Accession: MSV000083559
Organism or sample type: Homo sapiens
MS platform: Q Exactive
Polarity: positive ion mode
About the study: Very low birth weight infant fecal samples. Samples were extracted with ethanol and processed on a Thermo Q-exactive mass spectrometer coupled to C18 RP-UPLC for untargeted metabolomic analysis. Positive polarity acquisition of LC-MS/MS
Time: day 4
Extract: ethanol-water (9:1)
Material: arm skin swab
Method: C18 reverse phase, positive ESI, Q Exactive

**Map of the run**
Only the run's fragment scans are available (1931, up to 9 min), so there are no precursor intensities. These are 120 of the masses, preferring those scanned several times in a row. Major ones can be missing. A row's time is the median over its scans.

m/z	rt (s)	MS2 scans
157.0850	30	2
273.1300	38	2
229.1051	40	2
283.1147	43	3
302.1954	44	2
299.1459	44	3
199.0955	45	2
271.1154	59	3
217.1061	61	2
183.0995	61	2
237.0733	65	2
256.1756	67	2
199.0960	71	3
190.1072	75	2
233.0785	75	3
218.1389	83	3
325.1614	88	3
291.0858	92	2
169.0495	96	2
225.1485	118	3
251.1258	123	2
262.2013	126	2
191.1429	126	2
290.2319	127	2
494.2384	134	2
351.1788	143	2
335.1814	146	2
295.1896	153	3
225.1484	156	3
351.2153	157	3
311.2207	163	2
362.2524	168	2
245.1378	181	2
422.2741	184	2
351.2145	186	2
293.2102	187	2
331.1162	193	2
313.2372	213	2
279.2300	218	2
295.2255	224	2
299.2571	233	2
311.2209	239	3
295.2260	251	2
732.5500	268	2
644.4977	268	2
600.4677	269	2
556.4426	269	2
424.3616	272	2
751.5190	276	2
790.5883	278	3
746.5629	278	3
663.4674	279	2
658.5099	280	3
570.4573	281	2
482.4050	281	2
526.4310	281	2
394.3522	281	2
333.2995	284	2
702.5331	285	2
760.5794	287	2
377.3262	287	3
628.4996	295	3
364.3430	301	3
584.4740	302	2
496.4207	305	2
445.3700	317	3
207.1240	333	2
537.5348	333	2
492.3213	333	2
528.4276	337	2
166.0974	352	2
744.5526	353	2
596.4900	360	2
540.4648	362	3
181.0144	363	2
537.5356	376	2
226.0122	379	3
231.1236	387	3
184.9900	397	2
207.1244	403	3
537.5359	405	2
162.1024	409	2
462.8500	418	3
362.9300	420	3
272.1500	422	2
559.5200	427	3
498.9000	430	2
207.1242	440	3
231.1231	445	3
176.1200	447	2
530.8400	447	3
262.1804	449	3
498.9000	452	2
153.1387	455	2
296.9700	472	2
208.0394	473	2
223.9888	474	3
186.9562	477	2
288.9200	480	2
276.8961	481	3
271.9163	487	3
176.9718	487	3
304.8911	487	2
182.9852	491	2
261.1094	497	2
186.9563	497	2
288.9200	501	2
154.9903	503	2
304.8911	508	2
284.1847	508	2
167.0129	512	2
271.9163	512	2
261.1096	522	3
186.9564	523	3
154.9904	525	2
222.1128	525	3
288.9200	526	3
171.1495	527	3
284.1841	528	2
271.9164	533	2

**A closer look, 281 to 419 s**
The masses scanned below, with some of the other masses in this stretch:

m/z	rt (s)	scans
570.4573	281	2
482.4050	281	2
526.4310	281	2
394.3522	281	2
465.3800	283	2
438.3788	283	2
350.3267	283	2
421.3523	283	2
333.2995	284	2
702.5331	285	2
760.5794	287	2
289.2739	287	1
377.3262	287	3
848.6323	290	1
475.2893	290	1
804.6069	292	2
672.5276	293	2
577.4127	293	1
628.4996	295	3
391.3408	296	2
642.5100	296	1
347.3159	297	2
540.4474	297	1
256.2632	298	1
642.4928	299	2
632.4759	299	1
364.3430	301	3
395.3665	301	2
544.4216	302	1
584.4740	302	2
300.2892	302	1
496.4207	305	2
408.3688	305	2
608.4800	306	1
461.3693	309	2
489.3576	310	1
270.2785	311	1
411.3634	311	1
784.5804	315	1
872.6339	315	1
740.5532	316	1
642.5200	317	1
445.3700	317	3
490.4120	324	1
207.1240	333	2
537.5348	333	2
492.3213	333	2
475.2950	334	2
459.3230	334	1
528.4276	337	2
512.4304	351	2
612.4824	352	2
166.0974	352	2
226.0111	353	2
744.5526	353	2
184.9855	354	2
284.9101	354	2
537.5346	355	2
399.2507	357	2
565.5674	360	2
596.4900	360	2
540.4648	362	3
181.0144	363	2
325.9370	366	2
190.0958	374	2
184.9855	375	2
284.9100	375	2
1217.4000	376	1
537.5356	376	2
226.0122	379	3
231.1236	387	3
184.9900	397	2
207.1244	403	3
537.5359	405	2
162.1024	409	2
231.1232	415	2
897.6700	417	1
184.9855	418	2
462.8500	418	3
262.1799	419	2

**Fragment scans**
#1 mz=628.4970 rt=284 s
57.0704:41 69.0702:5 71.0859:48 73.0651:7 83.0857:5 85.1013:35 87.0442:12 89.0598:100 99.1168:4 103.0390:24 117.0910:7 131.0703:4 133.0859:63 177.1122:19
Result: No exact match. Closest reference: Polidocanol, CCCCCCCCCCCCOCCOCCOCCOCCOCCOCCOCCOCCOCCO ([M+NH4]+ 600.4681), shifted by +28.0313 (+C2H4). That gives C32H66O10 ([M+NH4]+). Probably C2H4 more (chain two carbons longer, or two methyls); the site is not known. Treat the relationship as a lead only.
Assigned peaks: 177.1122 C8H17O4+; 133.0859 C6H13O3+; 131.0703 C6H11O3+; 117.0910 C6H13O2+; 99.1168 C7H15+; 89.0598 C4H9O2+; 87.0442 C4H7O2+; 85.1013 C6H13+; 83.0857 C6H11+; 73.0651 C4H9O+; 71.0859 C5H11+; 69.0702 C5H9+; 57.0704 C4H9+

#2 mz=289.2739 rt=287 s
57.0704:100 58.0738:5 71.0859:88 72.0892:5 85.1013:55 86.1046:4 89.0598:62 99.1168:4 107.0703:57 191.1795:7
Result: C17H37O3+; most likely C17H36O3 as [M+H]+. No structure assigned. Class: Organooxygen compounds.
Candidates for C17H36O3 [M+H]+, with the chance of each: 2-(2-tridecoxyethoxy)ethanol, CCCCCCCCCCCCCOCCOCCO: 27%; something else: 73%
Assigned peaks: 191.1795 C14H23+; 107.0703 C4H11O3+; 85.1013 C6H13+; 71.0859 C5H11+; 57.0704 C4H9+

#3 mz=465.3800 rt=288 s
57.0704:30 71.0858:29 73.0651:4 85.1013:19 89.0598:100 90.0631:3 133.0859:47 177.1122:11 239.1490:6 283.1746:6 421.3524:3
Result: C25H53O7+; most likely C25H52O7 as [M+H]+. No structure assigned. Class: Organooxygen compounds.
Assigned peaks: 283.1746 C12H27O7+; 239.1490 C10H23O6+; 85.1013 C6H13+; 73.0651 C4H9O+; 71.0858 C5H11+; 57.0704 C4H9+

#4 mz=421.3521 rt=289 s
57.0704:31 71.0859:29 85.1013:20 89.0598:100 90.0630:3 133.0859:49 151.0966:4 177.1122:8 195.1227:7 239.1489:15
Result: C23H49O6+; most likely C23H48O6 as [M+H]+. No structure assigned. Class: Organooxygen compounds.
Candidates for C23H48O6 [M+H]+, with the chance of each: 2-[2-[2-[2-(2-tridecoxyethoxy)ethoxy]ethoxy]ethoxy]ethanol, CCCCCCCCCCCCCOCCOCCOCCOCCOCCO: 48%; something else: 52%
Assigned peaks: 239.1489 C10H23O6+; 195.1227 C8H19O5+; 85.1013 C6H13+; 71.0859 C5H11+; 57.0704 C4H9+

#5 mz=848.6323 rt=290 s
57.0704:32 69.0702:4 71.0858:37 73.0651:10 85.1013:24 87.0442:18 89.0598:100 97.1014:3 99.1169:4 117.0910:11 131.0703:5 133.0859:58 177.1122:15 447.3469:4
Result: C42H90NO15+; most likely C42H86O15 as [M+NH4]+. No structure assigned. Class: Organooxygen compounds.
Assigned peaks: 447.3469 C28H47O4+; 177.1122 C8H17O4+; 133.0859 C6H13O3+; 131.0703 C6H11O3+; 117.0910 C6H13O2+; 99.1169 C7H15+; 89.0598 C4H9O2+; 87.0442 C4H7O2+; 85.1013 C6H13+; 73.0651 C4H9O+; 71.0858 C5H11+; 57.0704 C4H9+

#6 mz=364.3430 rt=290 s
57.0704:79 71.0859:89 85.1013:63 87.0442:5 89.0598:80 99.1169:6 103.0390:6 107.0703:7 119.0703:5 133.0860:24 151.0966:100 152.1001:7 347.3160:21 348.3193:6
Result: C20H46NO4+; most likely C20H42O4 as [M+NH4]+. No structure assigned. Class: Organooxygen compounds.
Candidates for C20H42O4 [M+NH4]+, with the chance of each: 2-[2-(2-tetradecoxyethoxy)ethoxy]ethanol, CCCCCCCCCCCCCCOCCOCCOCCO: 44%; something else: 56%
Assigned peaks: 347.3160 C20H43O4+; 151.0966 C6H15O4+; 119.0703 C5H11O3+; 107.0703 C4H11O3+; 103.0390 C4H7O3+; 99.1169 C7H15+; 87.0442 C4H7O2+; 85.1013 C6H13+; 71.0859 C5H11+; 57.0704 C4H9+

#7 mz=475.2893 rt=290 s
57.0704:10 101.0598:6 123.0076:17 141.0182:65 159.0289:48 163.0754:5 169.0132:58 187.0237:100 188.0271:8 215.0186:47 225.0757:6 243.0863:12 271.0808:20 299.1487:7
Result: C24H43O9+; most likely C24H42O9 as [M+H]+. No structure assigned. Class: Carboxylic acids and derivatives.
Assigned peaks: 299.1487 C15H23O6+; 243.0863 C11H15O6+; 225.0757 C11H13O5+; 215.0186 C8H7O7+; 187.0237 C7H7O6+; 169.0132 C7H5O5+; 163.0754 C10H11O2+; 159.0289 C6H7O5+; 141.0182 C6H5O4+; 101.0598 C5H9O2+; 57.0704 C4H9+

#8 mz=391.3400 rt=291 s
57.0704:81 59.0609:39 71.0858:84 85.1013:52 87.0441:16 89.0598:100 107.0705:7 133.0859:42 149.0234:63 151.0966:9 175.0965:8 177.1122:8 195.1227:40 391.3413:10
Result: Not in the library, but it fragments like 3,6,9,12-Tetraoxatetracosan-1-ol (CCCCCCCCCCCCOCCOCCOCCOCCO) offset by +28.0313 = +C2H4. Likely C22H46O5, observed as [M+H]+. Likely change: C2H4 more (chain two carbons longer, or two methyls). The formula is firmer than the structure.
Assigned peaks: 391.3413 C22H47O5+ precursor; 195.1227 C8H19O5+; 151.0966 C6H15O4+; 107.0705 C4H11O3+; 87.0441 C4H7O2+; 85.1013 C6H13+; 71.0858 C5H11+; 57.0704 C4H9+

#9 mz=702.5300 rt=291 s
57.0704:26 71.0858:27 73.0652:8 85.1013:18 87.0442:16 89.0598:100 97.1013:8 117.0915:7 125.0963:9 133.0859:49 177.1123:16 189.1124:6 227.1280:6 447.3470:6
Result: C35H76NO12+; most likely C35H72O12 as [M+NH4]+. No structure assigned. Class: Organooxygen compounds.
Assigned peaks: 227.1280 C12H19O4+; 189.1124 C9H17O4+; 177.1123 C8H17O4+; 133.0859 C6H13O3+; 125.0963 C8H13O+; 117.0915 C6H13O2+; 97.1013 C7H13+; 89.0598 C4H9O2+; 87.0442 C4H7O2+; 85.1013 C6H13+; 73.0652 C4H9O+; 71.0858 C5H11+; 57.0704 C4H9+

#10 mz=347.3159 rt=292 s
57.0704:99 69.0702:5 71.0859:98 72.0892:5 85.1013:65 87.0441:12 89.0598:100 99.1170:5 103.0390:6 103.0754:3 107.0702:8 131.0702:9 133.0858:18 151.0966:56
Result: Elutes with scan 6, and the two masses fit one molecule, C20H42O4, as [M+NH4]+ there and [M+H]+ here. Likely 2-[2-(2-tetradecoxyethoxy)ethoxy]ethanol, CCCCCCCCCCCCCCOCCOCCOCCO or a close isomer (C20H42O4, [M+H]+). Class: Organooxygen compounds.
Assigned peaks: 151.0966 C6H15O4+; 131.0702 C6H11O3+; 107.0702 C4H11O3+; 103.0390 C4H7O3+; 99.1170 C7H15+; 87.0441 C4H7O2+; 85.1013 C6H13+; 71.0859 C5H11+; 69.0702 C5H9+; 57.0704 C4H9+

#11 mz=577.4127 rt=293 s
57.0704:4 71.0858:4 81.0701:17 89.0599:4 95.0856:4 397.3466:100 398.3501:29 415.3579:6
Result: C34H57O7+; most likely C34H56O7 as [M+H]+. No structure assigned. Class: Steroids and steroid derivatives.
Candidates for C34H56O7 [M+H]+, with the chance of each: CC(C)C(C)CCC(C)C1CCC2C3C(=O)C=C4CC(OC5OC(CO)C(O)C(O)C5O)CCC4(C)C3CCC12C (in silico): 11%; CC(C)C(C)CCC(C)C1CCC2C3CC=C4CC(OC5OC(CO)C(O)C(O)C5O)CCC4(C)C3C(=O)CC12C: 4%; something else: 85%
Assigned peaks: 415.3579 C28H47O2+; 397.3466 C28H45O+; 95.0856 C7H11+; 81.0701 C6H9+; 57.0704 C4H9+

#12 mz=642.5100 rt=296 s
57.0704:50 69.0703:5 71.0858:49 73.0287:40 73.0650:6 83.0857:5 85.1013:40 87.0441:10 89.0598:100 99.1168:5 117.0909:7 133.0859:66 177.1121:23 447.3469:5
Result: C33H72NO10+; most likely C33H68O10 as [M+NH4]+. No structure assigned. Class: Organooxygen compounds.
Assigned peaks: 177.1121 C8H17O4+; 133.0859 C6H13O3+; 117.0909 C6H13O2+; 99.1168 C7H15+; 89.0598 C4H9O2+; 87.0441 C4H7O2+; 85.1013 C6H13+; 83.0857 C6H11+; 73.0650 C4H9O+; 73.0287 C3H5O2+; 71.0858 C5H11+; 69.0703 C5H9+; 57.0704 C4H9+

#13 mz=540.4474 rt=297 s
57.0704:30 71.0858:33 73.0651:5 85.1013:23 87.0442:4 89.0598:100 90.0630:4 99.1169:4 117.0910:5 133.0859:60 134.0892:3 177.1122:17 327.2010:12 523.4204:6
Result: C28H62NO8+; most likely C28H58O8 as [M+NH4]+. No structure assigned. Class: Organooxygen compounds.
Candidates for C28H58O8 [M+NH4]+, with the chance of each: CCCCCCCCCCCCCCOCCOCCOCCOCCOCCOCCOCCO: 48%; something else: 52%
Assigned peaks: 523.4204 C28H59O8+; 327.2010 C14H31O8+; 117.0910 C6H13O2+; 85.1013 C6H13+; 73.0651 C4H9O+; 71.0858 C5H11+; 57.0704 C4H9+

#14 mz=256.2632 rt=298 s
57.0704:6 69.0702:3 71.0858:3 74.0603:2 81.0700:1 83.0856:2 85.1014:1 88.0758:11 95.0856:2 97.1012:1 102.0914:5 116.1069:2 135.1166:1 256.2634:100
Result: [M+H]+ of Palmitamide (C16H33NO); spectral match. C(CC)CCCCCCCCCCCCC(N)=O Shorthand FA 16:0 amide. The spectrum does not place double bonds or branches. Belongs to Lipids and lipid-like molecules > Fatty Acyls.
Assigned peaks: 256.2634 C16H34NO+ precursor; 116.1069 C6H14NO+; 102.0914 C5H12NO+; 97.1012 C7H13+; 95.0856 C7H11+; 88.0758 C4H10NO+; 85.1014 C6H13+; 83.0856 C6H11+; 81.0700 C6H9+; 74.0603 C3H8NO+; 71.0858 C5H11+; 69.0702 C5H9+; 57.0704 C4H9+

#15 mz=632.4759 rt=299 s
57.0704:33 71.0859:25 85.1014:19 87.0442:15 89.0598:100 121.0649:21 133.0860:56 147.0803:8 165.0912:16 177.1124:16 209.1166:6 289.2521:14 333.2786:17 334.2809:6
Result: Level 3: related to the [M+NH4]+ ion of Nonoxynol-9, CCCCCCCCCc1ccc(OCCOCCOCCOCCOCCOCCOCCOCCOCCO)cc1, with +CH2 -O (-1.9793 Da). That gives C34H62O9 ([M+NH4]+). Treat the relationship as a lead only.
Assigned peaks: 333.2786 C22H37O2+; 289.2521 C20H33O+; 209.1166 C12H17O3+; 165.0912 C10H13O2+; 147.0803 C10H11O+; 121.0649 C8H9O+; 87.0442 C4H7O2+; 85.1014 C6H13+; 71.0859 C5H11+; 57.0704 C4H9+

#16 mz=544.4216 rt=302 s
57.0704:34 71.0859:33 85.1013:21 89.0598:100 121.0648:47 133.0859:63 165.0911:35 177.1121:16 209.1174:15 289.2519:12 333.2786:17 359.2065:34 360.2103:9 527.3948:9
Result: C30H58NO7+; most likely C30H54O7 as [M+NH4]+. No structure assigned. Class: Benzene and substituted derivatives.
Assigned peaks: 527.3948 C30H55O7+; 359.2065 C18H31O7+; 289.2519 C20H33O+; 209.1174 C12H17O3+; 165.0911 C10H13O2+; 121.0648 C8H9O+; 85.1013 C6H13+; 71.0859 C5H11+; 57.0704 C4H9+

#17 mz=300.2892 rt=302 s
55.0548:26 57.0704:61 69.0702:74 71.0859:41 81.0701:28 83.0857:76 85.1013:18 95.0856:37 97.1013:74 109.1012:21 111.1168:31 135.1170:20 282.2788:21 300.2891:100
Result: Ion formula C18H38NO2+; adduct and structure open. Class: Fatty Acyls.
Assigned peaks: 300.2891 C18H38NO2+ precursor; 282.2788 C18H36NO+; 135.1170 C10H15+; 111.1168 C8H15+; 109.1012 C8H13+; 97.1013 C7H13+; 95.0856 C7H11+; 85.1013 C6H13+; 83.0857 C6H11+; 81.0701 C6H9+; 71.0859 C5H11+; 69.0702 C5H9+; 57.0704 C4H9+; 55.0548 C4H7+

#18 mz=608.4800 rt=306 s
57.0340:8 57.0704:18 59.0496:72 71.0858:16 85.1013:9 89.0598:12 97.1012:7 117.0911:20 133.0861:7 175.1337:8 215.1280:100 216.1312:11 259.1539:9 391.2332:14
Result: Low-mass fragments fit 97.1012 C7H13+, 89.0598 C4H9O2+, 85.1013 C6H13+, 71.0858 C5H11+, 59.0496 C3H7O+, 57.0704 C4H9+, 57.0340 C3H5O+.

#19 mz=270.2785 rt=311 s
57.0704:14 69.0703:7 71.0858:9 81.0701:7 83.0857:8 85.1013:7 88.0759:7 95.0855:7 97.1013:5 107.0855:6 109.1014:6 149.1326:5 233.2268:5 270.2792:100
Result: Best ion formula, uncertain: C17H36NO+.
Assigned peaks: 270.2792 C17H36NO+ precursor; 109.1014 C8H13+; 107.0855 C8H11+; 97.1013 C7H13+; 95.0855 C7H11+; 88.0759 C4H10NO+; 85.1013 C6H13+; 83.0857 C6H11+; 81.0701 C6H9+; 71.0858 C5H11+; 69.0703 C5H9+; 57.0704 C4H9+

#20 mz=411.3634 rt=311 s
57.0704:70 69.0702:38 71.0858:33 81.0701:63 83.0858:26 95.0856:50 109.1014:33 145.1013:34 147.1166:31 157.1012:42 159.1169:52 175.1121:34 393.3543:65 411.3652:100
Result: Ion formula C29H47O+; adduct and structure open. Class: Steroids and steroid derivatives.
Assigned peaks: 411.3652 C29H47O+ precursor; 175.1121 C12H15O+; 159.1169 C12H15+; 157.1012 C12H13+; 147.1166 C11H15+; 145.1013 C11H13+; 109.1014 C8H13+; 95.0856 C7H11+; 83.0858 C6H11+; 81.0701 C6H9+; 71.0858 C5H11+; 69.0702 C5H9+; 57.0704 C4H9+

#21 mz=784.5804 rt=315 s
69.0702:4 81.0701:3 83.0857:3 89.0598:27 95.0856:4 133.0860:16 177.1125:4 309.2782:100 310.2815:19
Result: C40H82NO13+; most likely C40H78O13 as [M+NH4]+. No structure assigned.
Candidates for C40H78O13 [M+NH4]+, with the chance of each: CCCCCCCCC=CCCCCCCCC(=O)OCCOCCOCCOCCOCCOCCOCCOCCOCCOCCOCCO (in silico): 20%; something else: 80%
Assigned peaks: 309.2782 C20H37O2+; 133.0860 C6H13O3+; 89.0598 C4H9O2+

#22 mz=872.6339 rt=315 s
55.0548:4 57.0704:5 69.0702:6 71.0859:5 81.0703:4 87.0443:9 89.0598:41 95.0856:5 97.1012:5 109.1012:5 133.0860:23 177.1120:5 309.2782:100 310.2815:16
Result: C44H90NO15+; most likely C44H86O15 as [M+NH4]+. No structure assigned.
Candidates for C44H86O15 [M+NH4]+, with the chance of each: CCCCCCCCC=CCCCCCCCC(=O)OCCOCCOCCOCCOCCOCCOCCOCCOCCOCCOCCOCCOCCO (in silico): 20%; something else: 80%
Assigned peaks: 309.2782 C20H37O2+; 177.1120 C8H17O4+; 133.0860 C6H13O3+; 109.1012 C8H13+; 97.1012 C7H13+; 95.0856 C7H11+; 89.0598 C4H9O2+; 87.0443 C4H7O2+; 81.0703 C6H9+; 71.0859 C5H11+; 69.0702 C5H9+; 57.0704 C4H9+; 55.0548 C4H7+

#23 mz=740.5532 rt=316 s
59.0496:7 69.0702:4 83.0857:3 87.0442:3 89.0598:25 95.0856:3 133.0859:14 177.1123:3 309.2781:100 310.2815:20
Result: C38H78NO12+; most likely C38H74O12 as [M+NH4]+. No structure assigned. Class: Fatty Acyls.
Candidates for C38H74O12 [M+NH4]+, with the chance of each: CCCCCCCCC=CCCCCCCCC(=O)OCCOCCOCCOCCOCCOCCOCCOCCOCCOCCO (in silico): 22%; something else: 78%
Assigned peaks: 309.2781 C20H37O2+; 133.0859 C6H13O3+; 89.0598 C4H9O2+; 59.0496 C3H7O+

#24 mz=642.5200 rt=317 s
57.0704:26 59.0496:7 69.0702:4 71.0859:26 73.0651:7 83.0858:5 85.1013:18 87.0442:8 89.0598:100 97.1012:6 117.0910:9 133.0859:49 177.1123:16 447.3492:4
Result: C33H72NO10+; most likely C33H68O10 as [M+NH4]+. No structure assigned. Class: Organooxygen compounds.
Assigned peaks: 177.1123 C8H17O4+; 133.0859 C6H13O3+; 117.0910 C6H13O2+; 97.1012 C7H13+; 89.0598 C4H9O2+; 87.0442 C4H7O2+; 85.1013 C6H13+; 83.0858 C6H11+; 73.0651 C4H9O+; 71.0859 C5H11+; 69.0702 C5H9+; 59.0496 C3H7O+; 57.0704 C4H9+

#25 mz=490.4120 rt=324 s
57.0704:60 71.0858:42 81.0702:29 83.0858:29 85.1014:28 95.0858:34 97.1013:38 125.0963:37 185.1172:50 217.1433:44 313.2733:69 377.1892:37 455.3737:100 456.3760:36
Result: Best ion formula, uncertain: C27H56NO6+.
Assigned peaks: 455.3737 C27H51O5+; 313.2733 C19H37O3+; 217.1433 C11H21O4+; 185.1172 C10H17O3+; 125.0963 C8H13O+; 97.1013 C7H13+; 95.0858 C7H11+; 85.1014 C6H13+; 83.0858 C6H11+; 81.0702 C6H9+; 71.0858 C5H11+; 57.0704 C4H9+

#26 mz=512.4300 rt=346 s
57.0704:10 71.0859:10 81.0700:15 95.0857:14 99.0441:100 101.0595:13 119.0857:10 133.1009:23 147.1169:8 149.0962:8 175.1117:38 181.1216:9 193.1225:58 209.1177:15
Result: C30H58NO5+; most likely C30H54O5 as [M+NH4]+. No structure assigned. A better scan would help confirm this.
Assigned peaks: 209.1177 C12H17O3+; 193.1225 C12H17O2+; 181.1216 C11H17O2+; 175.1117 C12H15O+; 149.0962 C10H13O+; 147.1169 C11H15+; 133.1009 C10H13+; 119.0857 C9H11+; 101.0595 C5H9O2+; 99.0441 C5H7O2+; 95.0857 C7H11+; 81.0700 C6H9+; 71.0859 C5H11+; 57.0704 C4H9+

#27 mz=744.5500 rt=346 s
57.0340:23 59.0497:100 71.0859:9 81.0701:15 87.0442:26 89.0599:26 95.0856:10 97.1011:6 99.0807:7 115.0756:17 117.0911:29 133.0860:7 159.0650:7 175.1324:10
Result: Low-mass fragments fit 97.1011 C7H13+, 95.0856 C7H11+, 89.0599 C4H9O2+, 87.0442 C4H7O2+, 81.0701 C6H9+, 71.0859 C5H11+, 59.0497 C3H7O+, 57.0340 C3H5O+. Possible markers: 89.0599 (polyethylene glycol unit). Tentative formulas, best first: C41H79NO8P+ 0.21.

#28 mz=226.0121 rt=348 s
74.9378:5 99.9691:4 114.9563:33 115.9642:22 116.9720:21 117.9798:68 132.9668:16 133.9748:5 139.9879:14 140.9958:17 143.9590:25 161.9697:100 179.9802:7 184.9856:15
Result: Likely inorganic or metal-containing ion.

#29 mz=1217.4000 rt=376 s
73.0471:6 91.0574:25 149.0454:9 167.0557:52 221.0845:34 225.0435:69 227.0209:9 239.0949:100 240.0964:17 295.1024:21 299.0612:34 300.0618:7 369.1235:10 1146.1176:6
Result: Likely siloxane background ion.

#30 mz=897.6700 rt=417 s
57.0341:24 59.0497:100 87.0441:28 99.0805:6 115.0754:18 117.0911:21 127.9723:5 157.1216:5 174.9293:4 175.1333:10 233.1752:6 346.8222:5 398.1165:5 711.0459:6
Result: Low-mass fragments fit 87.0441 C4H7O2+, 59.0497 C3H7O+, 57.0341 C3H5O+.

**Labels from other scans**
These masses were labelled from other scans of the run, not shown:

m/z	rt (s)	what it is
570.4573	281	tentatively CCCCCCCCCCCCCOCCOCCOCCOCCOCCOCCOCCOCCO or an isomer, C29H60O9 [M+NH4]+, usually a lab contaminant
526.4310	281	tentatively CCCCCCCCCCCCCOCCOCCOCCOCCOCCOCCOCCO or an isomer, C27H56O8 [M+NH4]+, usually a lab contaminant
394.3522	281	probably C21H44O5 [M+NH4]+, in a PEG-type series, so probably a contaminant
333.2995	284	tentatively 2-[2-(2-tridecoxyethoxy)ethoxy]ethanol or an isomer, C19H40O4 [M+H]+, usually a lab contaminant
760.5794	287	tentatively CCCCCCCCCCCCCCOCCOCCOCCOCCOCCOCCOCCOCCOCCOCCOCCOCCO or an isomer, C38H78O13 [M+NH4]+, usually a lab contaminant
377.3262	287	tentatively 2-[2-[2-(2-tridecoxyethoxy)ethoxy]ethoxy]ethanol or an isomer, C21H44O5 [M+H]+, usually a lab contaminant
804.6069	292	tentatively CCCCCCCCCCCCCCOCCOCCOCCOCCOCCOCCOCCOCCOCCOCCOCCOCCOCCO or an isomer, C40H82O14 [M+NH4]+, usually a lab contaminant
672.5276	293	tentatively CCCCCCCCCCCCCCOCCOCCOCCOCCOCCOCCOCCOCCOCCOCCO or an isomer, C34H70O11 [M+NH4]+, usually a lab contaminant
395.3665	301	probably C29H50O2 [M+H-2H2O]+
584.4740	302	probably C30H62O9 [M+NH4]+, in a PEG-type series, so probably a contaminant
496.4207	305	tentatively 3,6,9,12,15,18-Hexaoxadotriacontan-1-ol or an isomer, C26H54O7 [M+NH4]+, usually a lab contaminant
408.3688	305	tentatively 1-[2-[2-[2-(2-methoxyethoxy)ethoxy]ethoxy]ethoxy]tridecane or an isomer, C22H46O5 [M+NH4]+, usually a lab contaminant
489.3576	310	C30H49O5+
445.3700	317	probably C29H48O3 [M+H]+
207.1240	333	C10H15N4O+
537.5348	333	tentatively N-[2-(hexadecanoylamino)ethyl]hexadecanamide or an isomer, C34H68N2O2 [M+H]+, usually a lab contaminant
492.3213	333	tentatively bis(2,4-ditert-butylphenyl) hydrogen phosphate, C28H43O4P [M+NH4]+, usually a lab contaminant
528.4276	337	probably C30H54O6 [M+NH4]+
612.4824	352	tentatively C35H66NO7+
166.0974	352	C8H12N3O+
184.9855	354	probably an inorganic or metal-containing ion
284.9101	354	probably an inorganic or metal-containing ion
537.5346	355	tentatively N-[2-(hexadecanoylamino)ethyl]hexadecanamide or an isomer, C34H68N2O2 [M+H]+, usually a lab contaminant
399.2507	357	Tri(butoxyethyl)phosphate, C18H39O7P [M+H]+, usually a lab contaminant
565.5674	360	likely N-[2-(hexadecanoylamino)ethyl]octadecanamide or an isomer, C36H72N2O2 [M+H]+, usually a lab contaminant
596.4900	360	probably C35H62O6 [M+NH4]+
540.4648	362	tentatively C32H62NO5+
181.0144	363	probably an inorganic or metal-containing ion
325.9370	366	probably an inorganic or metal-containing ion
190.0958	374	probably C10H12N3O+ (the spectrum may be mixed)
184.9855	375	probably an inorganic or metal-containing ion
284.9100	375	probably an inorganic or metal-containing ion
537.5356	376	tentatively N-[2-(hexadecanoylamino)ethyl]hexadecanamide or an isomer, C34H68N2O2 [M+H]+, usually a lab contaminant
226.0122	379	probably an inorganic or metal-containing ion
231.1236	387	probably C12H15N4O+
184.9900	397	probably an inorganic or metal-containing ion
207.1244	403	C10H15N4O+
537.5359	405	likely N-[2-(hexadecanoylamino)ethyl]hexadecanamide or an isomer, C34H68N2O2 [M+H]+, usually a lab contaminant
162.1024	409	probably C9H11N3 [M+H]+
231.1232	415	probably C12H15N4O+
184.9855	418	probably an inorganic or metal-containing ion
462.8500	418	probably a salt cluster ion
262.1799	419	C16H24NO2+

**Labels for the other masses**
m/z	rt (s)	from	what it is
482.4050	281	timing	probably [M+NH4]+ of the molecule that gives 465.3800 (C25H52O7), in a PEG-type series, so probably a contaminant
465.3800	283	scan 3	probably C25H52O7 [M+H]+, in a PEG-type series, so probably a contaminant
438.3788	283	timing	probably [M+NH4]+ of the molecule that gives 421.3523 (C23H48O6), in a PEG-type series, so probably a contaminant
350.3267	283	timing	probably [M+NH4]+ of the molecule that gives 333.2995 (tentatively 2-[2-(2-tridecoxyethoxy)ethoxy]ethanol or an isomer), usually a lab contaminant
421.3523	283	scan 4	probably C23H48O6 [M+H]+, in a PEG-type series, so probably a contaminant
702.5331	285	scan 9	probably C35H72O12 [M+NH4]+, in a PEG-type series, so probably a contaminant
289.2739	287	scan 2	probably C17H36O3 [M+H]+, in a PEG-type series, so probably a contaminant
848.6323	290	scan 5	probably C42H86O15 [M+NH4]+, in a PEG-type series, so probably a contaminant
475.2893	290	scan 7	probably C24H42O9 [M+H]+
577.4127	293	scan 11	probably C34H56O7 [M+H]+
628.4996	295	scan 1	probably C32H66O10 [M+NH4]+, in a PEG-type series, so probably a contaminant
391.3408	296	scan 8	probably C22H46O5 [M+H]+
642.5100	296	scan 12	probably C33H68O10 [M+NH4]+
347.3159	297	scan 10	likely 2-[2-(2-tetradecoxyethoxy)ethoxy]ethanol or an isomer, C20H42O4 [M+H]+, usually a lab contaminant
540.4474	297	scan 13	probably C28H58O8 [M+NH4]+, in a PEG-type series, so probably a contaminant
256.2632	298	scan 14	putatively Palmitamide or an isomer, C16H33NO [M+H]+, usually a lab contaminant
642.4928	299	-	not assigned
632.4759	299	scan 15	probably C34H62O9 [M+NH4]+, in a PEG-type series, so probably a contaminant
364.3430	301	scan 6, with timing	probably [M+NH4]+ of the molecule that gives 347.3159 (likely 2-[2-(2-tetradecoxyethoxy)ethoxy]ethanol or an isomer), usually a lab contaminant
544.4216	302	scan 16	probably C30H54O7 [M+NH4]+, in a PEG-type series, so probably a contaminant
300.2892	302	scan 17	C18H38NO2+
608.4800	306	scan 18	not assigned
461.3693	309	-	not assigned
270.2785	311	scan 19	tentatively C17H36NO+
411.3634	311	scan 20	C29H47O+
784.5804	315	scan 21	probably C40H78O13 [M+NH4]+
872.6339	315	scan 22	probably C44H86O15 [M+NH4]+
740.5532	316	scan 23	probably C38H74O12 [M+NH4]+
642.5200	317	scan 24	probably C33H68O10 [M+NH4]+
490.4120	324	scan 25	tentatively C27H56NO6+
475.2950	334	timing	probably [M+H]+ of the molecule that gives 492.3213 (C28H43O4P), usually a lab contaminant
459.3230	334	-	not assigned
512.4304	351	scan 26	probably C30H54O5 [M+NH4]+
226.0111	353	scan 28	probably an inorganic or metal-containing ion
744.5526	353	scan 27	not assigned
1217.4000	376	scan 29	probably a siloxane background ion
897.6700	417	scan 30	not assigned

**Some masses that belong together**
- At 283 s, 2 masses probably come from one molecule, C25H52O7, in a PEG-type series, so probably a contaminant: 465.3800 [M+H]+ and 482.4050 [M+NH4]+.
- At 283 s, 2 masses probably come from one molecule, C23H48O6, in a PEG-type series, so probably a contaminant: 421.3523 [M+H]+ and 438.3788 [M+NH4]+.
- At 284 s, 2 masses probably come from one molecule, tentatively 2-[2-(2-tridecoxyethoxy)ethoxy]ethanol or an isomer (C19H40O4), usually a lab contaminant: 333.2995 [M+H]+ and 350.3267 [M+NH4]+.
- At 297 s, 2 masses probably come from one molecule, likely 2-[2-(2-tetradecoxyethoxy)ethoxy]ethanol or an isomer (C20H42O4), usually a lab contaminant: 347.3159 [M+H]+ and 364.3430 [M+NH4]+.
- At 333 s, 2 masses probably come from one molecule, tentatively bis(2,4-ditert-butylphenyl) hydrogen phosphate (C28H43O4P), usually a lab contaminant: 492.3213 [M+NH4]+ and 475.2950 [M+H]+.